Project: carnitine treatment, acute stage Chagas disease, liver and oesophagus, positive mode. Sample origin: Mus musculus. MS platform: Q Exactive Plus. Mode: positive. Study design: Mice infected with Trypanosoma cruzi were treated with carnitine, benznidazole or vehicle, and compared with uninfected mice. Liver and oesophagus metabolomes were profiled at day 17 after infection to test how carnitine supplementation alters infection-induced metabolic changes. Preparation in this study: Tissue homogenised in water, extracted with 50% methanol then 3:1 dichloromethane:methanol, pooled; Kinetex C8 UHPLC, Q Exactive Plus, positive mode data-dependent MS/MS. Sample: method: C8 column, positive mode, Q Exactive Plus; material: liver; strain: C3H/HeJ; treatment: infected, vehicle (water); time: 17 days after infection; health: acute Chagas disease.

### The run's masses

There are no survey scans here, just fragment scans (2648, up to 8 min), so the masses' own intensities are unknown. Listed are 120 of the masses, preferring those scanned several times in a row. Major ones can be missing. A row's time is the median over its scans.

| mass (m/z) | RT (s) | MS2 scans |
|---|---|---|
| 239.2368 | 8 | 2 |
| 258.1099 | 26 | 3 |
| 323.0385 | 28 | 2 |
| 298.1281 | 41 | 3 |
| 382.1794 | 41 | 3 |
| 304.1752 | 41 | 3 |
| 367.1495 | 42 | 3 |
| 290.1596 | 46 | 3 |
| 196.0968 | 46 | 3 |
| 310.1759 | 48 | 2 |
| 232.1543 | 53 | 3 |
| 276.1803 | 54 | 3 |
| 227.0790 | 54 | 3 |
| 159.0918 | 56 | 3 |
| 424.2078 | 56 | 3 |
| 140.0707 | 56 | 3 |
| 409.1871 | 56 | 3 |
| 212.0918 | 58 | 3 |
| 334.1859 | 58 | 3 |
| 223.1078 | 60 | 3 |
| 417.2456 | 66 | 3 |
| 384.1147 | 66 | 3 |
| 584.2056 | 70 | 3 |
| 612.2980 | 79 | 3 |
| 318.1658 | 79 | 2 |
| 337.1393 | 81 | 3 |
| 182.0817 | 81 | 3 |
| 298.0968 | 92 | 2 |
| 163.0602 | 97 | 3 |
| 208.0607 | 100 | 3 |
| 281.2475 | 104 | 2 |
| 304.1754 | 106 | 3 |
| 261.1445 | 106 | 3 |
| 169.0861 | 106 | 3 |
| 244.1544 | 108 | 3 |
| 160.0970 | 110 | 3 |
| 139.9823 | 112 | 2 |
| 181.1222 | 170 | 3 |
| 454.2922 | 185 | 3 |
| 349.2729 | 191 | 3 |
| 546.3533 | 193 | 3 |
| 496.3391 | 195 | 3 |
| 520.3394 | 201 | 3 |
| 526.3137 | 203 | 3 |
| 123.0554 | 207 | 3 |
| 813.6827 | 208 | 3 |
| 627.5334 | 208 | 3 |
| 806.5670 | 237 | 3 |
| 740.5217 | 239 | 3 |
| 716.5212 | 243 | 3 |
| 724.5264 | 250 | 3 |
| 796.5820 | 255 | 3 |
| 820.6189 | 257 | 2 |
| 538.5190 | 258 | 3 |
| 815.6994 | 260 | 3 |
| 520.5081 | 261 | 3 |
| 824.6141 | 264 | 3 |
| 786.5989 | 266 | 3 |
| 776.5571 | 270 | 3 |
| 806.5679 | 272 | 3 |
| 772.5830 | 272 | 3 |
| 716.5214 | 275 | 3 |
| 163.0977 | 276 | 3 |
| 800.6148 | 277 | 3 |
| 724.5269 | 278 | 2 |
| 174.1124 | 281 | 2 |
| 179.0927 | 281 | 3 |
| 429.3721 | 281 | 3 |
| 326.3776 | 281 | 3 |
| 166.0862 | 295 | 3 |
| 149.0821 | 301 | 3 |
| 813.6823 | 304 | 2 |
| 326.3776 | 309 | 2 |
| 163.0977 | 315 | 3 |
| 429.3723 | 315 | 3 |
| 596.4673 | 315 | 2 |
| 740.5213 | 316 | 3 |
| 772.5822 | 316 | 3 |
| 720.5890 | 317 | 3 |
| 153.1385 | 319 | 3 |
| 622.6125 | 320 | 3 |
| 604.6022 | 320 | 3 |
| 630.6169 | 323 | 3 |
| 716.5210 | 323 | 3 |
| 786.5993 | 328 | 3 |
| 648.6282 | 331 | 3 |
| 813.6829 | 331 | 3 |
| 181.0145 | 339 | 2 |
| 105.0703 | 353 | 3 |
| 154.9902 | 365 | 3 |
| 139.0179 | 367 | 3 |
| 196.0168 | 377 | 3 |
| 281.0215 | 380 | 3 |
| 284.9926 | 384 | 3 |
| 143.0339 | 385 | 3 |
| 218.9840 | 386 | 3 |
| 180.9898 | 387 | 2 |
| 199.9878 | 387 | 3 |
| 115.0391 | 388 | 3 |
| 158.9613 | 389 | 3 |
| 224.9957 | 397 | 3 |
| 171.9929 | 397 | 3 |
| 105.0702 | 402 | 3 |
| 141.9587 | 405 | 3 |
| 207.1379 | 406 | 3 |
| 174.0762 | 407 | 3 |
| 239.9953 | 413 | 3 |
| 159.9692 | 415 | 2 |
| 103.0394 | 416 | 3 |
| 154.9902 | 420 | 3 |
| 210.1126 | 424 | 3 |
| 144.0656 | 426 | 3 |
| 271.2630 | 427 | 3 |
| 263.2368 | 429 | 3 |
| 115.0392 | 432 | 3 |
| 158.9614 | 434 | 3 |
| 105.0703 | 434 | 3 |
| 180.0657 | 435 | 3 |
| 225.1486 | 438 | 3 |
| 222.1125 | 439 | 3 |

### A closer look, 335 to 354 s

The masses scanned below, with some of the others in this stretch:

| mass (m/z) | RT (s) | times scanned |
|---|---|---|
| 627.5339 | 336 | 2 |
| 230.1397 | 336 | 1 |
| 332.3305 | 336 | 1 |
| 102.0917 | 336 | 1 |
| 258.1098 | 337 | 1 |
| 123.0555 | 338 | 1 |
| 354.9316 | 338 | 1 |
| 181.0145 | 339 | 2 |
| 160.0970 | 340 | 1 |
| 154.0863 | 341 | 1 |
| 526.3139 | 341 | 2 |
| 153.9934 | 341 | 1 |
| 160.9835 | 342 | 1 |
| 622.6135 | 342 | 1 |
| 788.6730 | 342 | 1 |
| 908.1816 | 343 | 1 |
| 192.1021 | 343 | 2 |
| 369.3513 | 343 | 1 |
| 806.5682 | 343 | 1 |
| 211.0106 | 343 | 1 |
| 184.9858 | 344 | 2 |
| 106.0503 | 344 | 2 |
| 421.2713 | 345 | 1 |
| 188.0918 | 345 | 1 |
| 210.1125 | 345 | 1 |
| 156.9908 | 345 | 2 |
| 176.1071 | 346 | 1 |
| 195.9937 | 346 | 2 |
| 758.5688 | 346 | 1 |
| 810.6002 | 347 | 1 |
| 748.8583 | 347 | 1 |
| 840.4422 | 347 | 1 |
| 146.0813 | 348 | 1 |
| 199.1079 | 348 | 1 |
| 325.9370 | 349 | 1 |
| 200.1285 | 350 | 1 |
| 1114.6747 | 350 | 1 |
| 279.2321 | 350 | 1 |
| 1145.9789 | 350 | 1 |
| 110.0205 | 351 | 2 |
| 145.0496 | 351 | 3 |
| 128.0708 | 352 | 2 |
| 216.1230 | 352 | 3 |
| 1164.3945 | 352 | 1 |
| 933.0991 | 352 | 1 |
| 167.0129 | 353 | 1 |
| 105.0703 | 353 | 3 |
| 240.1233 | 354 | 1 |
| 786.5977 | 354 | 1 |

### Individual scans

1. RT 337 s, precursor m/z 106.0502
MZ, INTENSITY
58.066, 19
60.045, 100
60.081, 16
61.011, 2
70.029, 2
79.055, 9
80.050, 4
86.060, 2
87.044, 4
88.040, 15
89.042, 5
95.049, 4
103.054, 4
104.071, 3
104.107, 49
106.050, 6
Ion formula probably C3H8NO3+.
Peak formulas, by exact mass: 106.050 precursor; 88.040 C3H6NO2+ (H2O lost); 60.045 C2H6NO+ (CH2O2 lost)
Chance of each structure for C3H7NO3 [M+H]+: SERINE, NC(CO)C(=O)O: 0.40; other: 0.60

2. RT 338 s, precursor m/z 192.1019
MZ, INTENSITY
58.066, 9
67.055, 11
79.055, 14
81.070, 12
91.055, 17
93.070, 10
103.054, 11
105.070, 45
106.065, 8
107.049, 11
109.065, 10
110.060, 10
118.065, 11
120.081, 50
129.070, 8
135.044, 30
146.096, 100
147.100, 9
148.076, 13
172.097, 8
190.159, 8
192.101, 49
Ion formula C11H14NO2+; adduct and structure open.
Peak formulas, by exact mass: 192.101 precursor; 148.076 C9H10NO+ (C2H4O lost); 146.096 C10H12N+ (CH2O2 lost); 135.044 C8H7O2+ (C3H7N lost); 129.070 C10H9+ (CH5NO2 lost); 120.081 C8H10N+ (C3H4O2 lost); 118.065 C8H8N+ (C3H6O2 lost); 110.060 C6H8NO+ (C5H6O lost); 109.065 C7H9O+ (C4H5NO lost); 107.049 C7H7O+ (C4H7NO lost); 106.065 C7H8N+ (C4H6O2 lost); 105.070 C8H9+ (C3H5NO2 lost); 103.054 C8H7+ (C3H7NO2 lost); 93.070 C7H9+ (C4H5NO2 lost); 91.055 C7H7+; 81.070 C6H9+; 79.055 C6H7+; 67.055 C5H7+; 58.066 C3H8N+

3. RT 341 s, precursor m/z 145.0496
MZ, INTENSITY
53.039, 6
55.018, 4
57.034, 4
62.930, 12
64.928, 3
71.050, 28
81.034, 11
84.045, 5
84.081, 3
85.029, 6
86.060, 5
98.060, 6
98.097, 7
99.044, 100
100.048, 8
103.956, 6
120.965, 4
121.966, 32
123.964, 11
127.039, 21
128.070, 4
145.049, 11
Ion formula C6H9O4+; adduct and structure open.
Peak formulas, by exact mass: 145.049 precursor; 127.039 C6H7O3+ (H2O lost); 99.044 C5H7O2+ (CH2O2 lost); 85.029 C4H5O2+ (C2H4O2 lost); 81.034 C5H5O+ (CH2O2 + H2O lost); 71.050 C4H7O+ (C2H2O3 lost); 55.018 C3H3O+ (C3H6O3 lost); 53.039 C4H5+ (C2H4O4 lost)

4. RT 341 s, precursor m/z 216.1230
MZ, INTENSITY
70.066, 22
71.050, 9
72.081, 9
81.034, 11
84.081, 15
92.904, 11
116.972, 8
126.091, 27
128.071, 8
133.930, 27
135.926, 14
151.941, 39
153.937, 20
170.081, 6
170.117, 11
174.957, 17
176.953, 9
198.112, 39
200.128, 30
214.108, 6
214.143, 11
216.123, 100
Ion formula C10H18NO4+; adduct and structure open.
Peak formulas, by exact mass: 216.123 precursor; 198.112 C10H16NO3+ (H2O lost); 170.117 C9H16NO2+ (CH2O2 lost); 170.081 C8H12NO3+ (C2H6O lost); 128.071 C6H10NO2+ (C4H8O2 lost); 126.091 C7H12NO+ (C3H6O3 lost); 84.081 C5H10N+; 81.034 C5H5O+; 72.081 C4H10N+; 71.050 C4H7O+; 70.066 C4H8N+

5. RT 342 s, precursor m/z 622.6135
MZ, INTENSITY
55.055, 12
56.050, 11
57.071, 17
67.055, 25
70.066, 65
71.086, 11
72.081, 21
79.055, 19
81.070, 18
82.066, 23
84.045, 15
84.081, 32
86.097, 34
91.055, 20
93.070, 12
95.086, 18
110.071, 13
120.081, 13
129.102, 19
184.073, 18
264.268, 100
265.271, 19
ceramide; Cer 18:1;O2/22:0; C40H79NO3; [M+H]+.
Peak formulas, by exact mass: 264.268 C18H34N+; 120.081 C8H10N+; 95.086 C7H11+; 93.070 C7H9+; 91.055 C7H7+; 84.081 C5H10N+; 84.045 C4H6NO+; 82.066 C5H8N+; 81.070 C6H9+; 79.055 C6H7+; 72.081 C4H10N+; 71.086 C5H11+; 70.066 C4H8N+; 67.055 C5H7+; 57.071 C4H9+; 56.050 C3H6N+; 55.055 C4H7+

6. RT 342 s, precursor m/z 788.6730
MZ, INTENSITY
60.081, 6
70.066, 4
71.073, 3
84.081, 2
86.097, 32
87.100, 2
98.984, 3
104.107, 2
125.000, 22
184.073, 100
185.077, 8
Small ions: 86.097 C5H12N+, 60.081 C3H10N+. No confident formula. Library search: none.

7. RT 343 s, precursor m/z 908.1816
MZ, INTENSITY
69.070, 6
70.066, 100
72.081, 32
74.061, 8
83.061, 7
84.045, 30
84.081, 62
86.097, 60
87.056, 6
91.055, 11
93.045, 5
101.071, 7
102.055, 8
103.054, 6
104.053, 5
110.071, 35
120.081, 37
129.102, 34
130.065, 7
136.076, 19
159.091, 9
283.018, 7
Small ions: 130.065 C9H8N+, 120.081 C8H10N+, 110.071 C5H8N3+, 103.054 C8H7+, 102.055 C4H8NO2+, 101.071 C4H9N2O+, 93.045 C5H5N2+, 91.055 C7H7+, 87.056 C3H7N2O+, 86.097 C5H12N+, 84.081 C5H10N+, 84.045 C4H6NO+, 83.061 C4H7N2+, 74.061 C3H8NO+, 72.081 C4H10N+, 70.066 C4H8N+, 69.070 C5H9+. Possible markers: 120.081 (phenylalanine immonium), 110.071 (histidine immonium), 86.097 (leucine or isoleucine immonium). No confident formula. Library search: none.

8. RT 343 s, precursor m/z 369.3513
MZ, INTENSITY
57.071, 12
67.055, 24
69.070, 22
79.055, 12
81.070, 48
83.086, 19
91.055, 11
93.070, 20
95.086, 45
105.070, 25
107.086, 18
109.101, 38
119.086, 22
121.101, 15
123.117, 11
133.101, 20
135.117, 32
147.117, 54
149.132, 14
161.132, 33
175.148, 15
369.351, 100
Ion formula C27H45+; adduct and structure open.
Peak formulas, by exact mass: 369.351 precursor; 175.148 C13H19+; 161.132 C12H17+; 149.132 C11H17+; 147.117 C11H15+; 135.117 C10H15+; 133.101 C10H13+; 123.117 C9H15+; 121.101 C9H13+; 119.086 C9H11+; 109.101 C8H13+; 107.086 C8H11+; 105.070 C8H9+; 95.086 C7H11+; 93.070 C7H9+; 91.055 C7H7+; 83.086 C6H11+; 81.070 C6H9+; 79.055 C6H7+; 69.070 C5H9+; 67.055 C5H7+; 57.071 C4H9+

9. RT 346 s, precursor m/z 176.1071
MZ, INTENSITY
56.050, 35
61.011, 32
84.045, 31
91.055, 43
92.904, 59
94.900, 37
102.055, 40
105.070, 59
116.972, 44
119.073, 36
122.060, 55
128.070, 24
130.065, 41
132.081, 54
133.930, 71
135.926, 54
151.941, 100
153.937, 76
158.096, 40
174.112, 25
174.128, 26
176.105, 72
Neutral losses: H2O to 158.096, C2H6O to 130.065. Small ions: 132.081 C9H10N+, 130.065 C9H8N+, 105.070 C8H9+, 91.055 C7H7+, 84.045 C4H6NO+, 56.050 C3H6N+. Possible markers: 130.065 (indole methylene), 91.055 (benzyl or tropylium), 84.045 (glutamate or glutamine fragment). No confident formula. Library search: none.

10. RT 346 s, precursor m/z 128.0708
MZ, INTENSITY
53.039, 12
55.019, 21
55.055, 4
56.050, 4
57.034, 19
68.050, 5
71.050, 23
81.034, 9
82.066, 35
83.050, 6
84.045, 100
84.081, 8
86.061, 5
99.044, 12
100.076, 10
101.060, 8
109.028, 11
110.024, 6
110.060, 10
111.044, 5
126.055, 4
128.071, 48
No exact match. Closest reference: Monomethyl glutaric acid, COC(=O)CCCC(=O)O ([M+H-H2O]+ 129.0546), shifted by -0.9840 (+HN -O). 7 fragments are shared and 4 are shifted. That gives C6H10NO2+. Treat the relationship as a lead only.
Peak formulas, by exact mass: 128.071 precursor; 111.044 C6H7O2+ (NH3 lost); 110.060 C6H8NO+ (H2O lost); 99.044 C5H7O2+ (CH3N lost); 84.045 C4H6NO+ (C2H4O lost); 83.050 C5H7O+ (CH3NO lost); 82.066 C5H8N+ (CH2O2 lost); 81.034 C5H5O+ (CH5NO lost); 71.050 C4H7O+ (C2H3NO lost); 68.050 C4H6N+ (C2H4O2 lost); 57.034 C3H5O+ (C3H5NO lost); 56.050 C3H6N+ (C3H4O2 lost); 55.055 C4H7+ (C2H3NO2 lost); 55.019 C3H3O+ (C3H7NO lost); 53.039 C4H5+ (C2H5NO2 lost)

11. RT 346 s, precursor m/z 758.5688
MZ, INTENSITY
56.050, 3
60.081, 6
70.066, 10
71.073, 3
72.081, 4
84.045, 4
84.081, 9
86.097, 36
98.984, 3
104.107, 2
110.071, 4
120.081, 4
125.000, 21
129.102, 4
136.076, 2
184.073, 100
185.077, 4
Lipid: PC 34:2 (C42H80NO8P, [M+H]+). Only the total of carbons and double bonds is known.
Peak formulas, by exact mass: 184.073 C5H15NO4P+; 125.000 C2H6O4P+; 86.097 C5H12N+; 84.081 C5H10N+; 84.045 C4H6NO+; 70.066 C4H8N+; 60.081 C3H10N+

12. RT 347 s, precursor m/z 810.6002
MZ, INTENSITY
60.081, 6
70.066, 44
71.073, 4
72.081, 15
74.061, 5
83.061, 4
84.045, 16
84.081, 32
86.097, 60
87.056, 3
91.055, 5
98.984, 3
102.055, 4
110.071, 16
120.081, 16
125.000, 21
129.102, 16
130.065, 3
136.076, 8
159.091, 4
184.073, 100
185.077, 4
Level 3: PC 38:4 | C46H84NO8P | [M+H]+.
Peak formulas, by exact mass: 184.073 C5H15NO4P+; 136.076 C8H10NO+; 125.000 C2H6O4P+; 120.081 C8H10N+; 102.055 C4H8NO2+; 91.055 C7H7+; 86.097 C5H12N+; 84.081 C5H10N+; 84.045 C4H6NO+; 74.061 C3H8NO+; 72.081 C4H10N+; 70.066 C4H8N+; 60.081 C3H10N+

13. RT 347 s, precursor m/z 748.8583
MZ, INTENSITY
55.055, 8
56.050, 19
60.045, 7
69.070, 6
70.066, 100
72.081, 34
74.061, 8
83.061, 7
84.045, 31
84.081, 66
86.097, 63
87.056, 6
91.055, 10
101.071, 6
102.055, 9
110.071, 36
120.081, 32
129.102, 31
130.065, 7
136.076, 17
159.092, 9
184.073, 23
Small ions: 159.092 C10H11N2+, 130.065 C9H8N+, 120.081 C8H10N+, 110.071 C5H8N3+, 102.055 C4H8NO2+, 101.071 C4H9N2O+, 91.055 C7H7+, 87.056 C3H7N2O+, 86.097 C5H12N+, 84.081 C5H10N+, 84.045 C4H6NO+, 83.061 C4H7N2+, 74.061 C3H8NO+, 72.081 C4H10N+, 70.066 C4H8N+, 69.070 C5H9+, 60.045 C2H6NO+, 56.050 C3H6N+, 55.055 C4H7+. Possible markers: 120.081 (phenylalanine immonium), 110.071 (histidine immonium), 84.081 (lysine or pipecolate immonium). No confident formula. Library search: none.

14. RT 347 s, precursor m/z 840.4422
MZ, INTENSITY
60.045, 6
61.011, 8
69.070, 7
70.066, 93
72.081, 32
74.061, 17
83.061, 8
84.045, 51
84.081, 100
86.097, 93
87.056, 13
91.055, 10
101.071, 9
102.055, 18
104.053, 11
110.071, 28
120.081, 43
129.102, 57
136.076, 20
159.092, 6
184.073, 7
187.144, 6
Small ions: 159.092 C10H11N2+, 120.081 C8H10N+, 110.071 C5H8N3+, 102.055 C4H8NO2+, 101.071 C4H9N2O+, 91.055 C7H7+, 87.056 C3H7N2O+, 86.097 C5H12N+, 84.081 C5H10N+, 84.045 C4H6NO+, 83.061 C4H7N2+, 74.061 C3H8NO+, 72.081 C4H10N+, 70.066 C4H8N+, 69.070 C5H9+, 60.045 C2H6NO+. Possible markers: 120.081 (phenylalanine immonium), 110.071 (histidine immonium), 84.081 (lysine or pipecolate immonium). No confident formula. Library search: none.

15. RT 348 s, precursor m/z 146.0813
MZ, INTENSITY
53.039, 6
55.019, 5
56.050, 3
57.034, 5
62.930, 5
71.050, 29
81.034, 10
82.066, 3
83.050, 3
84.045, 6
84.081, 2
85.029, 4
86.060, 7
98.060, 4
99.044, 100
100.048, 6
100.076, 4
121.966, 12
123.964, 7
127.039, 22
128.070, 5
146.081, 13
Ion formula probably C6H12NO3+.
Peak formulas, by exact mass: 146.081 precursor; 128.070 C6H10NO2+ (H2O lost); 100.076 C5H10NO+ (CH2O2 lost); 99.044 C5H7O2+ (CH5NO lost); 86.060 C4H8NO+ (C2H4O2 lost); 85.029 C4H5O2+ (C2H7NO lost); 84.045 C4H6NO+ (C2H6O2 lost); 81.034 C5H5O+; 71.050 C4H7O+ (C2H5NO2 lost); 57.034 C3H5O+ (C3H7NO2 lost); 55.019 C3H3O+ (C3H9NO2 lost); 53.039 C4H5+ (C2H7NO3 lost)

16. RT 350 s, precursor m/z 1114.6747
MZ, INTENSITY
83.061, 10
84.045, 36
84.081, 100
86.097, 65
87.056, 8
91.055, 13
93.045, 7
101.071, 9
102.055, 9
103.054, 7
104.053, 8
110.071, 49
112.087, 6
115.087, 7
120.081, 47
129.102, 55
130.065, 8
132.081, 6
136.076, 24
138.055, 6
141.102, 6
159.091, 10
Small ions: 159.091 C10H11N2+, 138.055 C7H8NO2+, 132.081 C9H10N+, 130.065 C9H8N+, 120.081 C8H10N+, 115.087 C5H11N2O+, 112.087 C5H10N3+, 110.071 C5H8N3+, 103.054 C8H7+, 102.055 C4H8NO2+, 101.071 C4H9N2O+, 93.045 C5H5N2+, 91.055 C7H7+, 87.056 C3H7N2O+, 86.097 C5H12N+, 84.081 C5H10N+, 84.045 C4H6NO+, 83.061 C4H7N2+. Possible markers: 120.081 (phenylalanine immonium), 110.071 (histidine immonium), 86.097 (leucine or isoleucine immonium). No confident formula. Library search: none.

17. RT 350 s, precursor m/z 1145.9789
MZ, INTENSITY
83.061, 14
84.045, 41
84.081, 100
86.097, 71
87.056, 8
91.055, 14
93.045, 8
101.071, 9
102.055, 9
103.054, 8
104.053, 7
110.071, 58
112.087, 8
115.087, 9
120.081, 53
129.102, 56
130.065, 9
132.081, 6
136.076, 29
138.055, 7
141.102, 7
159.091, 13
Small ions: 159.091 C10H11N2+, 132.081 C9H10N+, 130.065 C9H8N+, 120.081 C8H10N+, 115.087 C5H11N2O+, 112.087 C5H10N3+, 110.071 C5H8N3+, 103.054 C8H7+, 102.055 C4H8NO2+, 101.071 C4H9N2O+, 93.045 C5H5N2+, 91.055 C7H7+, 87.056 C3H7N2O+, 86.097 C5H12N+, 84.081 C5H10N+, 84.045 C4H6NO+, 83.061 C4H7N2+. Possible markers: 120.081 (phenylalanine immonium), 110.071 (histidine immonium), 86.097 (leucine or isoleucine immonium). No confident formula. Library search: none.

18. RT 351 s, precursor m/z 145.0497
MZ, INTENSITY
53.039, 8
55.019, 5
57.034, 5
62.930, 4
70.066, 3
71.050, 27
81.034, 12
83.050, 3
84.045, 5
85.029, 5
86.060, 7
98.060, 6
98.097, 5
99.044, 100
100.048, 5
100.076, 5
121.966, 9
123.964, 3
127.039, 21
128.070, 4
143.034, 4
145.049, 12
Ion formula C6H9O4+; adduct and structure open.
Peak formulas, by exact mass: 145.049 precursor; 127.039 C6H7O3+ (H2O lost); 99.044 C5H7O2+ (CH2O2 lost); 85.029 C4H5O2+ (C2H4O2 lost); 81.034 C5H5O+ (CH2O2 + H2O lost); 71.050 C4H7O+ (C2H2O3 lost); 57.034 C3H5O+ (C3H4O3 lost); 55.019 C3H3O+ (C3H6O3 lost); 53.039 C4H5+ (C2H4O4 lost)

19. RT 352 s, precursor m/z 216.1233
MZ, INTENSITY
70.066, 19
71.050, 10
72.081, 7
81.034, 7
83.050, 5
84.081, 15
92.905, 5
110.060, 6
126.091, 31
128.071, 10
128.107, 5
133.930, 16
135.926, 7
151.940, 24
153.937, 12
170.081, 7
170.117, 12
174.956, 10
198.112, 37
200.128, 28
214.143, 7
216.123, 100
Ion formula C10H18NO4+; adduct and structure open.
Peak formulas, by exact mass: 216.123 precursor; 198.112 C10H16NO3+ (H2O lost); 170.117 C9H16NO2+ (CH2O2 lost); 170.081 C8H12NO3+ (C2H6O lost); 128.107 C7H14NO+ (C3H4O3 lost); 128.071 C6H10NO2+ (C4H8O2 lost); 126.091 C7H12NO+ (C3H6O3 lost); 110.060 C6H8NO+; 84.081 C5H10N+; 83.050 C5H7O+; 81.034 C5H5O+; 72.081 C4H10N+; 71.050 C4H7O+; 70.066 C4H8N+

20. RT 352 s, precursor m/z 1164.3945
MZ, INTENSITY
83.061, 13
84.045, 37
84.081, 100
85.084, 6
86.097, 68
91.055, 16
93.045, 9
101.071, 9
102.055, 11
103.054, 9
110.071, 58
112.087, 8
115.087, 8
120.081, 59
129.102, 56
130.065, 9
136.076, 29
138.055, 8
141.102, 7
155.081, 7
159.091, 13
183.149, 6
Small ions: 159.091 C10H11N2+, 138.055 C7H8NO2+, 130.065 C9H8N+, 120.081 C8H10N+, 115.087 C5H11N2O+, 112.087 C5H10N3+, 110.071 C5H8N3+, 103.054 C8H7+, 102.055 C4H8NO2+, 101.071 C4H9N2O+, 93.045 C5H5N2+, 91.055 C7H7+, 86.097 C5H12N+, 84.081 C5H10N+, 84.045 C4H6NO+, 83.061 C4H7N2+. Possible markers: 120.081 (phenylalanine immonium), 110.071 (histidine immonium), 91.055 (benzyl or tropylium). No confident formula. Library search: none.

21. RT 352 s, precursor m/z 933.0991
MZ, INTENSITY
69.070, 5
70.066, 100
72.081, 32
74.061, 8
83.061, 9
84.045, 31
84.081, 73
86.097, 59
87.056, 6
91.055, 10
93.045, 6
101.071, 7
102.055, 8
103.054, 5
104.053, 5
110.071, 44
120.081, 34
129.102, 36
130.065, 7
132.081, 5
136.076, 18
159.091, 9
Small ions: 159.091 C10H11N2+, 130.065 C9H8N+, 120.081 C8H10N+, 110.071 C5H8N3+, 102.055 C4H8NO2+, 101.071 C4H9N2O+, 93.045 C5H5N2+, 91.055 C7H7+, 87.056 C3H7N2O+, 86.097 C5H12N+, 84.081 C5H10N+, 84.045 C4H6NO+, 83.061 C4H7N2+, 74.061 C3H8NO+, 72.081 C4H10N+, 70.066 C4H8N+. Possible markers: 120.081 (phenylalanine immonium), 110.071 (histidine immonium), 86.097 (leucine or isoleucine immonium). No confident formula. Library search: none.

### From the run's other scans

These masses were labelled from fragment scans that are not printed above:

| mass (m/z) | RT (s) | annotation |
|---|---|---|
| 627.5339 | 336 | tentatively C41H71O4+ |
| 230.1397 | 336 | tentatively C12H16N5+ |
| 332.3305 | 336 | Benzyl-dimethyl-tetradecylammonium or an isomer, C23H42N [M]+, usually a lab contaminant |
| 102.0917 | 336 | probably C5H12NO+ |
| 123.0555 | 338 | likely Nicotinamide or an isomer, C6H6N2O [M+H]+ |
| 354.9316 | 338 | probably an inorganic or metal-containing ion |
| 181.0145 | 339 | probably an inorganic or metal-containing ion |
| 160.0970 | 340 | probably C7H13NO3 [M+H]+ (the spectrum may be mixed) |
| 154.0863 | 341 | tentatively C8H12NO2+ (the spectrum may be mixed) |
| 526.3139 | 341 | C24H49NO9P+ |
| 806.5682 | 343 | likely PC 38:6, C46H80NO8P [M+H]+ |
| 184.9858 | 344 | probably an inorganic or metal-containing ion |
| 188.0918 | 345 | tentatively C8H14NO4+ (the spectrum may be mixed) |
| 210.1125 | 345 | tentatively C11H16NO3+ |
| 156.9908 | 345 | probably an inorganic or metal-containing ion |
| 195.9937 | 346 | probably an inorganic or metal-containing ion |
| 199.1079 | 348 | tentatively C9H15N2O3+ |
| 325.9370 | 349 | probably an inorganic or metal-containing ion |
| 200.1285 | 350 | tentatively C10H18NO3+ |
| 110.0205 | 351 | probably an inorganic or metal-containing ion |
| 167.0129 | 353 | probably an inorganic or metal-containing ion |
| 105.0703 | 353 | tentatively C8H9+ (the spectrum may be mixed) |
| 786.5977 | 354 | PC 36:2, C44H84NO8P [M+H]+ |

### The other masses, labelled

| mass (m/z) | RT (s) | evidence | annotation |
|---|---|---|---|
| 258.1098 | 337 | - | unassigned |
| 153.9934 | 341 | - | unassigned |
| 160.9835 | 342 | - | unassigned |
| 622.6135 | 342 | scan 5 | Cer 18:1;O2/22:0, C40H79NO3 [M+H]+ |
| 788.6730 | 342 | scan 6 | unassigned |
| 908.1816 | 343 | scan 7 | unassigned |
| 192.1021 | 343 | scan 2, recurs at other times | C11H14NO2+ (perhaps background, or a peak's tail) |
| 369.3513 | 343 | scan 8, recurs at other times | C27H45+ (perhaps background, or a peak's tail) |
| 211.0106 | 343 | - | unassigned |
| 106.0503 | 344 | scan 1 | tentatively C3H8NO3+ |
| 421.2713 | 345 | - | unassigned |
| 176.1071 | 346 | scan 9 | unassigned |
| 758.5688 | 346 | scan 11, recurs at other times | PC 34:2, C42H80NO8P [M+H]+ (perhaps background, or a peak's tail) |
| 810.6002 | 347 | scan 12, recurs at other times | PC 38:4, C46H84NO8P [M+H]+ (perhaps background, or a peak's tail) |
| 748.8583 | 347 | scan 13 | unassigned |
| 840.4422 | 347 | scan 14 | unassigned |
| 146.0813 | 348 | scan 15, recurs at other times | tentatively C6H12NO3+ (perhaps background, or a peak's tail) |
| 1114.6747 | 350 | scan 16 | unassigned |
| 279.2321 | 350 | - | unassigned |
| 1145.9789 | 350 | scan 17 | unassigned |
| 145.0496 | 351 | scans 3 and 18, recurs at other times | C6H9O4+ (perhaps background, or a peak's tail) |
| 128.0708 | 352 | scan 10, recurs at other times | C6H10NO2+ (perhaps background, or a peak's tail) |
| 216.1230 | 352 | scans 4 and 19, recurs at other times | C10H18NO4+ (perhaps background, or a peak's tail) |
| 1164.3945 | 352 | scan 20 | unassigned |
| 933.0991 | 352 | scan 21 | unassigned |
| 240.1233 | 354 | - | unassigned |